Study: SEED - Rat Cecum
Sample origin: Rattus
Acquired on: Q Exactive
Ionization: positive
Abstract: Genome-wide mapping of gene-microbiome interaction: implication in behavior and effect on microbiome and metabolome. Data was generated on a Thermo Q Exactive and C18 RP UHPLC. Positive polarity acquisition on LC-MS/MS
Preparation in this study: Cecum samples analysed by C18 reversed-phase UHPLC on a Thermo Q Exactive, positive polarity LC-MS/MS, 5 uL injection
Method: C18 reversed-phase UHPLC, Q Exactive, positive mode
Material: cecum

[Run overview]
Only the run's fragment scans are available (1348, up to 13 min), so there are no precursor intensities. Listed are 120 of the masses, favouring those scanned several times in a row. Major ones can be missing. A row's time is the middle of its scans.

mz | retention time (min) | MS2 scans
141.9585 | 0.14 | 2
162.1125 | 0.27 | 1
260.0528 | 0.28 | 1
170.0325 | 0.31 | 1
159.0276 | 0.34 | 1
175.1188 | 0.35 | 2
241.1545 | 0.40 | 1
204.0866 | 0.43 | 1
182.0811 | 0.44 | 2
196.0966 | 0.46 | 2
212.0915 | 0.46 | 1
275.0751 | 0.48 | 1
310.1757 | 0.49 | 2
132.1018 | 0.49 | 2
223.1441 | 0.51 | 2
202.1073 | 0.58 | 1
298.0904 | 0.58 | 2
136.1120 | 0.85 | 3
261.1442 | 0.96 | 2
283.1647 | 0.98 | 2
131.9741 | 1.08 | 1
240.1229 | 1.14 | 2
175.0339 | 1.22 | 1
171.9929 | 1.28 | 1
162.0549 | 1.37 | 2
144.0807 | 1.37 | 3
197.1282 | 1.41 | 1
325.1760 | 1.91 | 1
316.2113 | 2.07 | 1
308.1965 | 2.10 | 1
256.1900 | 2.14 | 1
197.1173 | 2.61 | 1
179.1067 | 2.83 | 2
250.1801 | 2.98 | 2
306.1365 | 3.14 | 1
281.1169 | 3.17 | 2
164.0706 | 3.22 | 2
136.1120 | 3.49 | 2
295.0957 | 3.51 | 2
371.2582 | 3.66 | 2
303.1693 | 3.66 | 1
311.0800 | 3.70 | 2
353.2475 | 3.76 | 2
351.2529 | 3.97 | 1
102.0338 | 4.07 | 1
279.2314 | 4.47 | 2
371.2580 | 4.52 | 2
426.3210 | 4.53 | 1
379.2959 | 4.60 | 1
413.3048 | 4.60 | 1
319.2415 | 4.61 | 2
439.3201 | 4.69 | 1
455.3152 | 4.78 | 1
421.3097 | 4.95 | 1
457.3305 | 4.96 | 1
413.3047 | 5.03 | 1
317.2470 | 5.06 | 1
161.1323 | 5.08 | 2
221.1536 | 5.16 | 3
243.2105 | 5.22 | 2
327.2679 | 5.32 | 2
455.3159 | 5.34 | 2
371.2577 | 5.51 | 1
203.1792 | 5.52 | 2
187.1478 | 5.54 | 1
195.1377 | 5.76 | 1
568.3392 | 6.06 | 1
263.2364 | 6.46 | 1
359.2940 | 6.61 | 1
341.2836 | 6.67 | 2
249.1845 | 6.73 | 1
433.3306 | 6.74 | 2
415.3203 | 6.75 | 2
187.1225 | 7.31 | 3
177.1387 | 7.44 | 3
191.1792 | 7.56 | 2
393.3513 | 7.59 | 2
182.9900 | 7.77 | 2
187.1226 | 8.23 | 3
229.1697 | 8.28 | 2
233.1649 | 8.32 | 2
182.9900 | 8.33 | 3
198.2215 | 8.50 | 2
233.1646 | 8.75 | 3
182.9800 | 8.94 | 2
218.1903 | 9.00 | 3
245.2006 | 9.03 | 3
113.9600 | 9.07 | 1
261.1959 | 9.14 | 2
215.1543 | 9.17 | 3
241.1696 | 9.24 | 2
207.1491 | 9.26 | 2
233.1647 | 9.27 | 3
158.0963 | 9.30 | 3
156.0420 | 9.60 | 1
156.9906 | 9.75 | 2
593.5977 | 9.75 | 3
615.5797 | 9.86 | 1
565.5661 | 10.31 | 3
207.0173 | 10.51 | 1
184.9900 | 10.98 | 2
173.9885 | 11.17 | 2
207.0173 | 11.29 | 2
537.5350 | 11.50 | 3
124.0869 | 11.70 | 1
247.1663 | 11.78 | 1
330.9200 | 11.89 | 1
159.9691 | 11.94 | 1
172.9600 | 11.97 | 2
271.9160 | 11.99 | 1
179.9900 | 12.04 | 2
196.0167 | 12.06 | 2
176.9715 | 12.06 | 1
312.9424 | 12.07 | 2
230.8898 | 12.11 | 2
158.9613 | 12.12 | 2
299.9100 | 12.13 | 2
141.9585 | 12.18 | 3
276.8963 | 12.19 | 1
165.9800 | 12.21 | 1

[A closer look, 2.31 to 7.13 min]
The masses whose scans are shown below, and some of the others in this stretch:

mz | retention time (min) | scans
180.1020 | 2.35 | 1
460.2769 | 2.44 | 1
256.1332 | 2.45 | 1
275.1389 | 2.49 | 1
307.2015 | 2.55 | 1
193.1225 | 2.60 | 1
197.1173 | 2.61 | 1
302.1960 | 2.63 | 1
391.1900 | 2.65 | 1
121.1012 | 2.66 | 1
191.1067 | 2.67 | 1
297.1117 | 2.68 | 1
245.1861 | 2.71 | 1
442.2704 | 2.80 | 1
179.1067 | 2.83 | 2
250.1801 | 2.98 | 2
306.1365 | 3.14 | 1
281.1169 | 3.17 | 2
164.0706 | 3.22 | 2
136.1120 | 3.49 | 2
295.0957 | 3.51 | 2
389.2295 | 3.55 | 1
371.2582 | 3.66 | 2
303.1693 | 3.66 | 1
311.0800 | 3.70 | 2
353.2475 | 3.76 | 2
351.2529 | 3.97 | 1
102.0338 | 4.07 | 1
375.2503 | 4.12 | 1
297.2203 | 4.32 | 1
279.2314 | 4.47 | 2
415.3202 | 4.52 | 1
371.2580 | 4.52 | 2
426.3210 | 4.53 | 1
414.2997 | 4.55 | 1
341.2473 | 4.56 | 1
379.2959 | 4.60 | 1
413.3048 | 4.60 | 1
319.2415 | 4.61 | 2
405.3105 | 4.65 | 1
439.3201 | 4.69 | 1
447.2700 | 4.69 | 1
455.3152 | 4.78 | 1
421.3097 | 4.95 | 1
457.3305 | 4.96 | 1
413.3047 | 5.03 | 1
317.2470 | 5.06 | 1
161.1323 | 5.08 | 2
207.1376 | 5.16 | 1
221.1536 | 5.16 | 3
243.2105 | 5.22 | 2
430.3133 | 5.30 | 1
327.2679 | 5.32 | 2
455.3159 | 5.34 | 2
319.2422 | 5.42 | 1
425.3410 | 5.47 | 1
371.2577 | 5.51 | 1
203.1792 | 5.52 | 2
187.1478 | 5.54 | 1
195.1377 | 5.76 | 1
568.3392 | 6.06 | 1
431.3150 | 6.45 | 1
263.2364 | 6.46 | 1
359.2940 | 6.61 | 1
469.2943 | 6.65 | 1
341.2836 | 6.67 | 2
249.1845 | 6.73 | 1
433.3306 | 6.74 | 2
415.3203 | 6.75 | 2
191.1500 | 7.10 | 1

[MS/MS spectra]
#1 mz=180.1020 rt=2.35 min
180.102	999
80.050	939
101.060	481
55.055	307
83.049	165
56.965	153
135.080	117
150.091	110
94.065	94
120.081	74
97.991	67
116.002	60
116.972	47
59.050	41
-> Ion formula C10H14NO2+; adduct and structure open. Estimated probability 1.00.
Assigned peaks: m/z 180.102 C10H14NO2+ (precursor); m/z 150.091 C9H12NO+ (loss of CH2O); m/z 135.080 C9H11O+ (loss of CH3NO); m/z 120.081 C8H10N+ (loss of C2H4O2); m/z 101.060 C5H9O2+ (loss of C5H5N); m/z 94.065 C6H8N+ (loss of C4H6O2); m/z 83.049 C5H7O+ (loss of C5H7NO); m/z 80.050 C5H6N+ (loss of C5H8O2); m/z 59.050 C3H7O+ (loss of C7H7NO); m/z 55.055 C4H7+ (loss of C6H7NO2)
Candidates for C10H14NO2 [M]+, with the chance of each: carboxybutylpyridinium, O=C(O)CCCC[n+]1ccccc1 (0.29); other (0.71)

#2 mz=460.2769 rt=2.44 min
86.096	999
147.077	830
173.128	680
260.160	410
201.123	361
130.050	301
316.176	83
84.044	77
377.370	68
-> Likely formula C20H37N5O7 ([M+H]+, ion C20H38N5O7+). Estimated probability 1.00.
Assigned peaks: m/z 316.176 C15H26NO6+ (loss of C5H12N4O); m/z 260.160 C11H22N3O4+; m/z 201.123 C9H17N2O3+; m/z 173.128 C8H17N2O2+; m/z 147.077 C5H11N2O3+; m/z 130.050 C5H8NO3+; m/z 86.096 C5H12N+; m/z 84.044 C4H6NO+

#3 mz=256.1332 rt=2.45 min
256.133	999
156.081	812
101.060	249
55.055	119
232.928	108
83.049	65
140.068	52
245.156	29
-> Likely formula C16H18NO2 ([M]+, ion C16H18NO2+). Estimated probability 0.95.
Assigned peaks: m/z 256.133 C16H18NO2+ (precursor); m/z 156.081 C11H10N+ (loss of C5H8O2); m/z 101.060 C5H9O2+ (loss of C11H9N); m/z 83.049 C5H7O+ (loss of C11H11NO); m/z 55.055 C4H7+
Candidates for C16H18NO2 [M]+, with the chance of each: O=C(O)CCCC[n+]1ccc(-c2ccccc2)cc1 (in silico) (0.18); O=C(O)CCCC[n+]1cccc(-c2ccccc2)c1 (in silico) (0.03); other (0.79)

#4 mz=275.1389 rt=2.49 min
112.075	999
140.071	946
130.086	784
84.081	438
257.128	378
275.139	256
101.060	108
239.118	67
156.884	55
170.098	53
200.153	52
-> Likely formula C15H18N2O3 ([M+H]+, ion C15H19N2O3+). Estimated probability 0.96.
Assigned peaks: m/z 275.139 C15H19N2O3+ (precursor); m/z 257.128 C15H17N2O2+ (loss of H2O); m/z 239.118 C15H15N2O+ (loss of 2 H2O); m/z 140.071 C7H10NO2+ (loss of C8H9NO); m/z 130.086 C6H12NO2+ (loss of C9H7NO); m/z 112.075 C6H10NO+ (loss of C9H9NO2); m/z 101.060 C5H9O2+ (loss of C10H10N2O); m/z 84.081 C5H10N+ (loss of C10H9NO3)
Candidates for C15H18N2O3 [M+H]+, with the chance of each: O=C(O)CCCCNCC(=O)c1c[nH]c2ccccc12 (in silico) (0.10); other (0.90)

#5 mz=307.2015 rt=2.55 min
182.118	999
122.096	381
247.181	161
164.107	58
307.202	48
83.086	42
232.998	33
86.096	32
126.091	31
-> Ion formula probably C17H27N2O3+. Estimated probability 0.51.
Assigned peaks: m/z 307.202 C17H27N2O3+ (precursor); m/z 247.181 C15H23N2O+ (loss of C2H4O2); m/z 182.118 C10H16NO2+ (loss of C7H11NO); m/z 164.107 C10H14NO+ (loss of C7H13NO2); m/z 122.096 C8H12N+ (loss of C9H15NO3); m/z 83.086 C6H11+

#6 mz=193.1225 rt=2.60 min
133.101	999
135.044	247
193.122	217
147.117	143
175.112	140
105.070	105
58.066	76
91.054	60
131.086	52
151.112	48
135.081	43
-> Ion formula C12H17O2+; adduct and structure open. Estimated probability 1.00.
Assigned peaks: m/z 193.122 C12H17O2+ (precursor); m/z 175.112 C12H15O+ (loss of H2O); m/z 151.112 C10H15O+ (loss of C2H2O); m/z 147.117 C11H15+ (loss of CH2O2); m/z 135.081 C9H11O+ (loss of C3H6O); m/z 135.044 C8H7O2+ (loss of C4H10); m/z 133.101 C10H13+ (loss of C2H4O2); m/z 131.086 C10H11+ (loss of C2H6O2); m/z 105.070 C8H9+ (loss of C4H8O2); m/z 91.054 C7H7+ (loss of C5H10O2)

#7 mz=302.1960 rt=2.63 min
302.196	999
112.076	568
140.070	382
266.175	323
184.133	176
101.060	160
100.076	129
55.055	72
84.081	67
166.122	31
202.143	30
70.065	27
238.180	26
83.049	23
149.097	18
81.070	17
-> Likely formula C15H27NO5 ([M+H]+, ion C15H28NO5+). Estimated probability 0.93.
Assigned peaks: m/z 302.196 C15H28NO5+ (precursor); m/z 266.175 C15H24NO3+ (loss of 2 H2O); m/z 238.180 C14H24NO2+ (loss of CH2O2 + H2O); m/z 202.143 C10H20NO3+ (loss of C5H8O2); m/z 184.133 C10H18NO2+ (loss of C5H10O3); m/z 166.122 C10H16NO+ (loss of C5H12O4); m/z 140.070 C7H10NO2+ (loss of C8H18O3); m/z 112.076 C6H10NO+ (loss of C9H18O4); m/z 101.060 C5H9O2+; m/z 100.076 C5H10NO+; m/z 84.081 C5H10N+; m/z 70.065 C4H8N+; m/z 55.055 C4H7+

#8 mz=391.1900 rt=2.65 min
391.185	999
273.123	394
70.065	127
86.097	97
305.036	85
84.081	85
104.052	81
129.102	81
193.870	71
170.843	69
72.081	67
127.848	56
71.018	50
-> By mass alone: 129.102 C6H13N2O+, 86.097 C5H12N+, 84.081 C5H10N+, 70.065 C4H8N+.

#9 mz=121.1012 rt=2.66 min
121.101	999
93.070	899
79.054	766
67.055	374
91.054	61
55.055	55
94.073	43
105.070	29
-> Ion formula C9H13+; adduct and structure open. Estimated probability 1.00.
Assigned peaks: m/z 121.101 C9H13+ (precursor); m/z 93.070 C7H9+ (loss of C2H4); m/z 91.054 C7H7+ (loss of C2H6); m/z 79.054 C6H7+ (loss of C3H6); m/z 67.055 C5H7+ (loss of C4H6); m/z 55.055 C4H7+ (loss of C5H6)

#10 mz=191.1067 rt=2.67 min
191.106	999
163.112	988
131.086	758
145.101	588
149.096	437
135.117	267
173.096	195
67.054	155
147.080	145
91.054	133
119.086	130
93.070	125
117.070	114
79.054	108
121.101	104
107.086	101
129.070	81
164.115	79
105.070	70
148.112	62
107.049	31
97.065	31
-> Ion formula C12H15O2+; adduct and structure open. May be an in-source fragment. Estimated probability 1.00.
Assigned peaks: m/z 191.106 C12H15O2+ (precursor); m/z 173.096 C12H13O+ (loss of H2O); m/z 163.112 C11H15O+ (loss of CO); m/z 149.096 C10H13O+ (loss of C2H2O); m/z 147.080 C10H11O+ (loss of C2H4O); m/z 145.101 C11H13+ (loss of CH2O2); m/z 135.117 C10H15+ (loss of C2O2); m/z 131.086 C10H11+ (loss of C2H4O2); m/z 129.070 C10H9+ (loss of C2H6O2); m/z 121.101 C9H13+ (loss of C3H2O2); m/z 119.086 C9H11+ (loss of C3H4O2); m/z 117.070 C9H9+ (loss of C3H6O2); m/z 107.086 C8H11+ (loss of C4H4O2); m/z 105.070 C8H9+ (loss of C4H6O2); m/z 93.070 C7H9+ (loss of C5H6O2); m/z 91.054 C7H7+ (loss of C5H8O2); m/z 79.054 C6H7+ (loss of C6H8O2); m/z 67.054 C5H7+ (loss of C7H8O2)

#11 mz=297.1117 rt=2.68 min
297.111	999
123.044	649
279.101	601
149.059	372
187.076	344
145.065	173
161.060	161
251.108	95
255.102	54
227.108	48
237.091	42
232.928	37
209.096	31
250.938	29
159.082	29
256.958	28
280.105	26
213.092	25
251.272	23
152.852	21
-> Ion formula C18H17O4+; adduct and structure open. Estimated probability 1.00.
Assigned peaks: m/z 297.111 C18H17O4+ (precursor); m/z 279.101 C18H15O3+ (loss of H2O); m/z 255.102 C16H15O3+ (loss of C2H2O); m/z 237.091 C16H13O2+ (loss of C2H4O2); m/z 227.108 C15H15O2+ (loss of C3H2O2); m/z 209.096 C15H13O+ (loss of C3H4O3); m/z 187.076 C12H11O2+ (loss of C6H6O2); m/z 161.060 C10H9O2+ (loss of C8H8O2); m/z 149.059 C9H9O2+ (loss of C9H8O2); m/z 145.065 C10H9O+ (loss of C8H8O3); m/z 123.044 C7H7O2+ (loss of C11H10O2)

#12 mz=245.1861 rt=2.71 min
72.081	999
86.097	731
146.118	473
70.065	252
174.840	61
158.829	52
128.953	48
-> Likely formula C12H24N2O3 ([M+H]+, ion C12H25N2O3+). Estimated probability 0.98.
Assigned peaks: m/z 146.118 C7H16NO2+ (loss of C5H9NO); m/z 86.097 C5H12N+ (loss of C7H13NO3); m/z 72.081 C4H10N+ (loss of C8H15NO3); m/z 70.065 C4H8N+ (loss of C8H17NO3)

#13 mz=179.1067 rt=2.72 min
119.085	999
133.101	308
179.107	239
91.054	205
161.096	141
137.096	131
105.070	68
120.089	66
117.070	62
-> Level 3: related to the [M+H-H2O]+ ion of 3-hydroxy-4,6-nonadienoic acid, CCC=CC=CC(O)CC(=O)O, with +C2H2 (+26.0157 Da). That gives C11H15O2+. Likely change: C2H2 more (two carbons and a double bond). The formula is firmer than the structure.
Assigned peaks: m/z 179.107 C11H15O2+ (precursor); m/z 161.096 C11H13O+ (loss of H2O); m/z 137.096 C9H13O+ (loss of C2H2O); m/z 133.101 C10H13+ (loss of CH2O2); m/z 119.085 C9H11+ (loss of C2H4O2); m/z 117.070 C9H9+ (loss of C2H6O2); m/z 105.070 C8H9+ (loss of C3H6O2); m/z 91.054 C7H7+ (loss of C4H8O2)

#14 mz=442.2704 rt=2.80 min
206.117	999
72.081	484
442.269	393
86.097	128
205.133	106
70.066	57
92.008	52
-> Likely formula C25H35N3O4 ([M+H]+, ion C25H36N3O4+). Estimated probability 0.80.
Assigned peaks: m/z 442.269 C25H36N3O4+ (precursor); m/z 206.117 C12H16NO2+; m/z 205.133 C12H17N2O+; m/z 86.097 C5H12N+; m/z 72.081 C4H10N+; m/z 70.066 C4H8N+
Candidates for C25H35N3O4 [M+H]+, with the chance of each: NCCCCN(CCCNC(=O)CCc1ccc(O)cc1)C(=O)CCc1ccc(O)cc1 (in silico) (0.09); O=C(CCc1ccc(O)cc1)NCCCCNCCCNC(=O)CCc1ccc(O)cc1 (in silico) (0.05); other (0.86)

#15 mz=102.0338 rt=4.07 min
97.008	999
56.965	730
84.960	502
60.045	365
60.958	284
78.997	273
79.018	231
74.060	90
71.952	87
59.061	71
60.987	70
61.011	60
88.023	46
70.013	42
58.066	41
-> Not annotated.

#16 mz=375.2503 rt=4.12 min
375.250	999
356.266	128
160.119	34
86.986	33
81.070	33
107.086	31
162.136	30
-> By mass alone: 107.086 C8H11+, 81.070 C6H9+.

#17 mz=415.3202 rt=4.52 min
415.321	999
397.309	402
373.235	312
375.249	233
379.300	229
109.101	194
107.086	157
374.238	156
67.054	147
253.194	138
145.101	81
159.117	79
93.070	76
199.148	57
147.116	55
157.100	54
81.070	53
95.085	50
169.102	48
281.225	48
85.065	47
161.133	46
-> Ion formula C27H43O3+; adduct and structure open. Estimated probability 0.99. Class: Steroids and steroid derivatives.
Assigned peaks: m/z 415.321 C27H43O3+ (precursor); m/z 397.309 C27H41O2+ (loss of H2O); m/z 379.300 C27H39O+ (loss of 2 H2O); m/z 253.194 C19H25+ (loss of C8H18O3); m/z 199.148 C15H19+; m/z 169.102 C13H13+; m/z 161.133 C12H17+; m/z 159.117 C12H15+; m/z 157.100 C12H13+; m/z 147.116 C11H15+; m/z 145.101 C11H13+; m/z 109.101 C8H13+; m/z 107.086 C8H11+; m/z 95.085 C7H11+; m/z 93.070 C7H9+; m/z 85.065 C5H9O+; m/z 81.070 C6H9+; m/z 67.054 C5H7+

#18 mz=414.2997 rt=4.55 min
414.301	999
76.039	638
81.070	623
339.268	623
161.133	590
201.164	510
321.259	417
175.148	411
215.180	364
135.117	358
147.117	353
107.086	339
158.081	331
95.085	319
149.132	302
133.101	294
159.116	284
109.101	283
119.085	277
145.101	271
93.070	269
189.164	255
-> Neutral formula C26H43NO5 ([M+H-2H2O]+); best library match Glycoursodeoxycholic acid, SMILES CC(CCC(=O)NCC(=O)O)C1CCC2C3C(O)CC4CC(O)CCC4(C)C3CCC12C.
Assigned peaks: m/z 414.301 C26H40NO3+ (precursor); m/z 339.268 C24H35O+ (loss of C2H5NO2); m/z 215.180 C16H23+ (loss of C10H17NO3); m/z 201.164 C15H21+; m/z 189.164 C14H21+; m/z 175.148 C13H19+; m/z 161.133 C12H17+; m/z 159.116 C12H15+; m/z 158.081 C7H12NO3+ (*C(C)CCC(=O)NCC(=O)O); m/z 149.132 C11H17+; m/z 147.117 C11H15+; m/z 145.101 C11H13+; m/z 135.117 C10H15+; m/z 133.101 C10H13+; m/z 119.085 C9H11+; m/z 109.101 C8H13+; m/z 107.086 C8H11+; m/z 95.085 C7H11+; m/z 93.070 C7H9+; m/z 81.070 C6H9+; m/z 76.039 C2H6NO2+

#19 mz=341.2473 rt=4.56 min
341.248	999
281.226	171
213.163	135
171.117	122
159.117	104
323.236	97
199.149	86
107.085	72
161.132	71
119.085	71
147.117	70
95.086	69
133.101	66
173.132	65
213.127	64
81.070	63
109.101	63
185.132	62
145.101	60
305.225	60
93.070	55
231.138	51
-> Likely formula C23H36O4 ([M+H-2H2O]+, ion C23H33O2+). Estimated probability 0.85.
Assigned peaks: m/z 341.248 C23H33O2+ (precursor); m/z 323.236 C23H31O+ (loss of H2O); m/z 305.225 C23H29+ (loss of 2 H2O); m/z 281.226 C21H29+ (loss of C2H4O2); m/z 231.138 C15H19O2+ (loss of C8H14); m/z 213.163 C16H21+ (loss of C7H12O2); m/z 213.127 C15H17O+ (loss of C8H16O); m/z 199.149 C15H19+ (loss of C8H14O2); m/z 185.132 C14H17+ (loss of C9H16O2); m/z 173.132 C13H17+ (loss of C10H16O2); m/z 171.117 C13H15+ (loss of C10H18O2); m/z 161.132 C12H17+ (loss of C11H16O2); m/z 159.117 C12H15+ (loss of C11H18O2); m/z 147.117 C11H15+ (loss of C12H18O2); m/z 145.101 C11H13+ (loss of C12H20O2); m/z 133.101 C10H13+; m/z 119.085 C9H11+; m/z 109.101 C8H13+; m/z 107.085 C8H11+; m/z 95.086 C7H11+; m/z 93.070 C7H9+; m/z 81.070 C6H9+
Candidates for C23H36O4 [M+H-2H2O]+, with the chance of each: CC(CC(=O)O)C1CCC2C3C=CC4CC(O)CCC4(C)C3CC(O)C12C (0.08); CC(CC(=O)O)C1C=CC2C3C(O)CC4CC(O)CCC4(C)C3CCC12C (in silico) (0.03); other (0.89)

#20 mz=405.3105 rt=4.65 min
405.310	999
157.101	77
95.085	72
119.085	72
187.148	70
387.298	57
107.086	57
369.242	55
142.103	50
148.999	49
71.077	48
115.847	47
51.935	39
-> Ion formula probably C24H41N2O3+. Estimated probability 0.83.
Assigned peaks: m/z 405.310 C24H41N2O3+ (precursor); m/z 187.148 C14H19+; m/z 157.101 C12H13+; m/z 119.085 C9H11+; m/z 107.086 C8H11+; m/z 95.085 C7H11+
Candidates for C24H40N2O3 [M+H]+, with the chance of each: CC12CCC(O)CC1CCC1C2CCC2(C)C(C=CC=NOCCN)CCC12O (0.13); other (0.87)

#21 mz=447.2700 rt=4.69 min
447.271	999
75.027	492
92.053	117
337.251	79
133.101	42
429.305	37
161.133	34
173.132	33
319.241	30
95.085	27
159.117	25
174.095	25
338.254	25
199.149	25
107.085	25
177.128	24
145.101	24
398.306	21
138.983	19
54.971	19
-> By mass alone: 173.132 C13H17+, 161.133 C12H17+, 159.117 C12H15+, 133.101 C10H13+, 95.085 C7H11+.

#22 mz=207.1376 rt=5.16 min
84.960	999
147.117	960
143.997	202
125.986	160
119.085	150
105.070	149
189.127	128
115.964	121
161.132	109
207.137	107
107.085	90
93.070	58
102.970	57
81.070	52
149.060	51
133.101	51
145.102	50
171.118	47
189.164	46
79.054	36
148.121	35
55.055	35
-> Ion formula C13H19O2+; adduct and structure open. Estimated probability 1.00.
Assigned peaks: m/z 207.137 C13H19O2+ (precursor); m/z 189.127 C13H17O+ (loss of H2O); m/z 161.132 C12H17+ (loss of CH2O2); m/z 149.060 C9H9O2+ (loss of C4H10); m/z 147.117 C11H15+ (loss of C2H4O2); m/z 145.102 C11H13+ (loss of C2H6O2); m/z 133.101 C10H13+ (loss of C3H6O2); m/z 119.085 C9H11+ (loss of C4H8O2); m/z 107.085 C8H11+ (loss of C5H8O2); m/z 105.070 C8H9+ (loss of C5H10O2); m/z 93.070 C7H9+ (loss of C6H10O2); m/z 81.070 C6H9+ (loss of C7H10O2)

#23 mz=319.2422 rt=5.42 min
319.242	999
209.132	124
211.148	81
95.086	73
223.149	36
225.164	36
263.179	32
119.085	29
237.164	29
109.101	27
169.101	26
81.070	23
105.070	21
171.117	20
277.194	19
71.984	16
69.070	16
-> Ion formula probably C24H31+. A better scan would help confirm this. Estimated probability 0.85.
Assigned peaks: m/z 319.242 C24H31+ (precursor); m/z 277.194 C21H25+ (loss of C3H6); m/z 263.179 C20H23+ (loss of C4H8); m/z 237.164 C18H21+ (loss of C6H10); m/z 225.164 C17H21+ (loss of C7H10); m/z 211.148 C16H19+ (loss of C8H12); m/z 209.132 C16H17+ (loss of C8H14); m/z 171.117 C13H15+ (loss of C11H16); m/z 169.101 C13H13+ (loss of C11H18); m/z 119.085 C9H11+; m/z 109.101 C8H13+; m/z 105.070 C8H9+; m/z 95.086 C7H11+; m/z 81.070 C6H9+; m/z 69.070 C5H9+

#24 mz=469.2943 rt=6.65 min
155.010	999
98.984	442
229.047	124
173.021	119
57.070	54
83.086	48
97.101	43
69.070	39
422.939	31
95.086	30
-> Tentatively the lipid LPG O-16:1 (C22H45O8P, [M+H]+). Estimated probability 0.68.
Assigned peaks: m/z 229.047 C6H14O7P+; m/z 173.021 C3H10O6P+; m/z 155.010 C3H8O5P+; m/z 98.984 H4O4P+; m/z 97.101 C7H13+; m/z 83.086 C6H11+; m/z 57.070 C4H9+

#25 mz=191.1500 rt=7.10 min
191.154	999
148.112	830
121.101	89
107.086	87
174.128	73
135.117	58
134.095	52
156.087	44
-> Unknown.

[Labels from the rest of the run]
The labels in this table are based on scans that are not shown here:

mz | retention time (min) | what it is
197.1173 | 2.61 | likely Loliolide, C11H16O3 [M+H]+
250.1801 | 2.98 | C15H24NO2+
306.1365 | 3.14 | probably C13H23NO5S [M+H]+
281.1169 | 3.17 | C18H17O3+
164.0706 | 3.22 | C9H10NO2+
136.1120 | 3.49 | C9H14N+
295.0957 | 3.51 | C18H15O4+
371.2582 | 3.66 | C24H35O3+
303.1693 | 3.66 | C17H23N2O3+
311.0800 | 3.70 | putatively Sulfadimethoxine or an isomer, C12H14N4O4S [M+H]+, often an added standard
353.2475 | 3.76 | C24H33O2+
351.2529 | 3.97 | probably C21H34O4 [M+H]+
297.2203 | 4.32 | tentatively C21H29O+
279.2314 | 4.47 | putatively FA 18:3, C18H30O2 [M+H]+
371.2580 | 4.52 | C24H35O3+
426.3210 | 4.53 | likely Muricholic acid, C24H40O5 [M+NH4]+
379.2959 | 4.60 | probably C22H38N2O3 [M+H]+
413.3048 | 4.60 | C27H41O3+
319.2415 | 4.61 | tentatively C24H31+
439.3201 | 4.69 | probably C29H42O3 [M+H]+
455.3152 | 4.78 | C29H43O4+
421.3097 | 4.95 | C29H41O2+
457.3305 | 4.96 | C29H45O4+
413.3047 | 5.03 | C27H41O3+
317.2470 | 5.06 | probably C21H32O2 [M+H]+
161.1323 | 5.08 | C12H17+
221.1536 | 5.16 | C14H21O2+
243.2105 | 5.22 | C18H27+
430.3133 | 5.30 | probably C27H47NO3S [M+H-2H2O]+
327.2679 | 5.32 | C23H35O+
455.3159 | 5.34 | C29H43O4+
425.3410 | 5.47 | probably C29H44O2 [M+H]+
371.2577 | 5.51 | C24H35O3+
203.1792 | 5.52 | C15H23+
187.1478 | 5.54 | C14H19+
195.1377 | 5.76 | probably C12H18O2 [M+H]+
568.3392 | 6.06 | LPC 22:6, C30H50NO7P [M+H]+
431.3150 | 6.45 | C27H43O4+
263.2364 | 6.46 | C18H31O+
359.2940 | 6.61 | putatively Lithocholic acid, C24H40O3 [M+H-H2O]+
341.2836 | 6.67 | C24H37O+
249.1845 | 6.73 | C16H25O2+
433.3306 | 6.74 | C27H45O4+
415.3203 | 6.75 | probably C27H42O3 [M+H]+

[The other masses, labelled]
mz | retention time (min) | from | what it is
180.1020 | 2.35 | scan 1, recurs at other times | C10H14NO2+ (perhaps background, or a peak's tail)
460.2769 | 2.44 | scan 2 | probably C20H37N5O7 [M+H]+
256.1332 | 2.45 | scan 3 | probably C16H18NO2 [M]+
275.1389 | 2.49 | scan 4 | probably C15H18N2O3 [M+H]+
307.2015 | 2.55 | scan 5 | tentatively C17H27N2O3+
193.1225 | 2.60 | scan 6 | C12H17O2+
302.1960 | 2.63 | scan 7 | probably C15H27NO5 [M+H]+
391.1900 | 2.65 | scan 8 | not assigned
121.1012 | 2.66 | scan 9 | C9H13+
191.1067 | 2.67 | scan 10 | C12H15O2+
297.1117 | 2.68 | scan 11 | C18H17O4+
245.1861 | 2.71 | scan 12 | probably C12H24N2O3 [M+H]+
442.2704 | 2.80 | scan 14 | probably C25H35N3O4 [M+H]+
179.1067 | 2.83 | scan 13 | C11H15O2+
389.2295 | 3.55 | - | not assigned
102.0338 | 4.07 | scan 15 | not assigned
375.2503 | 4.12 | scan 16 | not assigned
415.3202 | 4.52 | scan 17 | C27H43O3+
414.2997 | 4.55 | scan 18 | putatively Glycoursodeoxycholic acid, C26H43NO5 [M+H-2H2O]+
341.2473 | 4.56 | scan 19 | probably C23H36O4 [M+H-2H2O]+
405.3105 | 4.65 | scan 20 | tentatively C24H41N2O3+
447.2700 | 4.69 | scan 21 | not assigned
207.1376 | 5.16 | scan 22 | C13H19O2+
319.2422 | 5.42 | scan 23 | tentatively C24H31+
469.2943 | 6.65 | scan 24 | tentatively LPG O-16:1, C22H45O8P [M+H]+
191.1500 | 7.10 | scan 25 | not assigned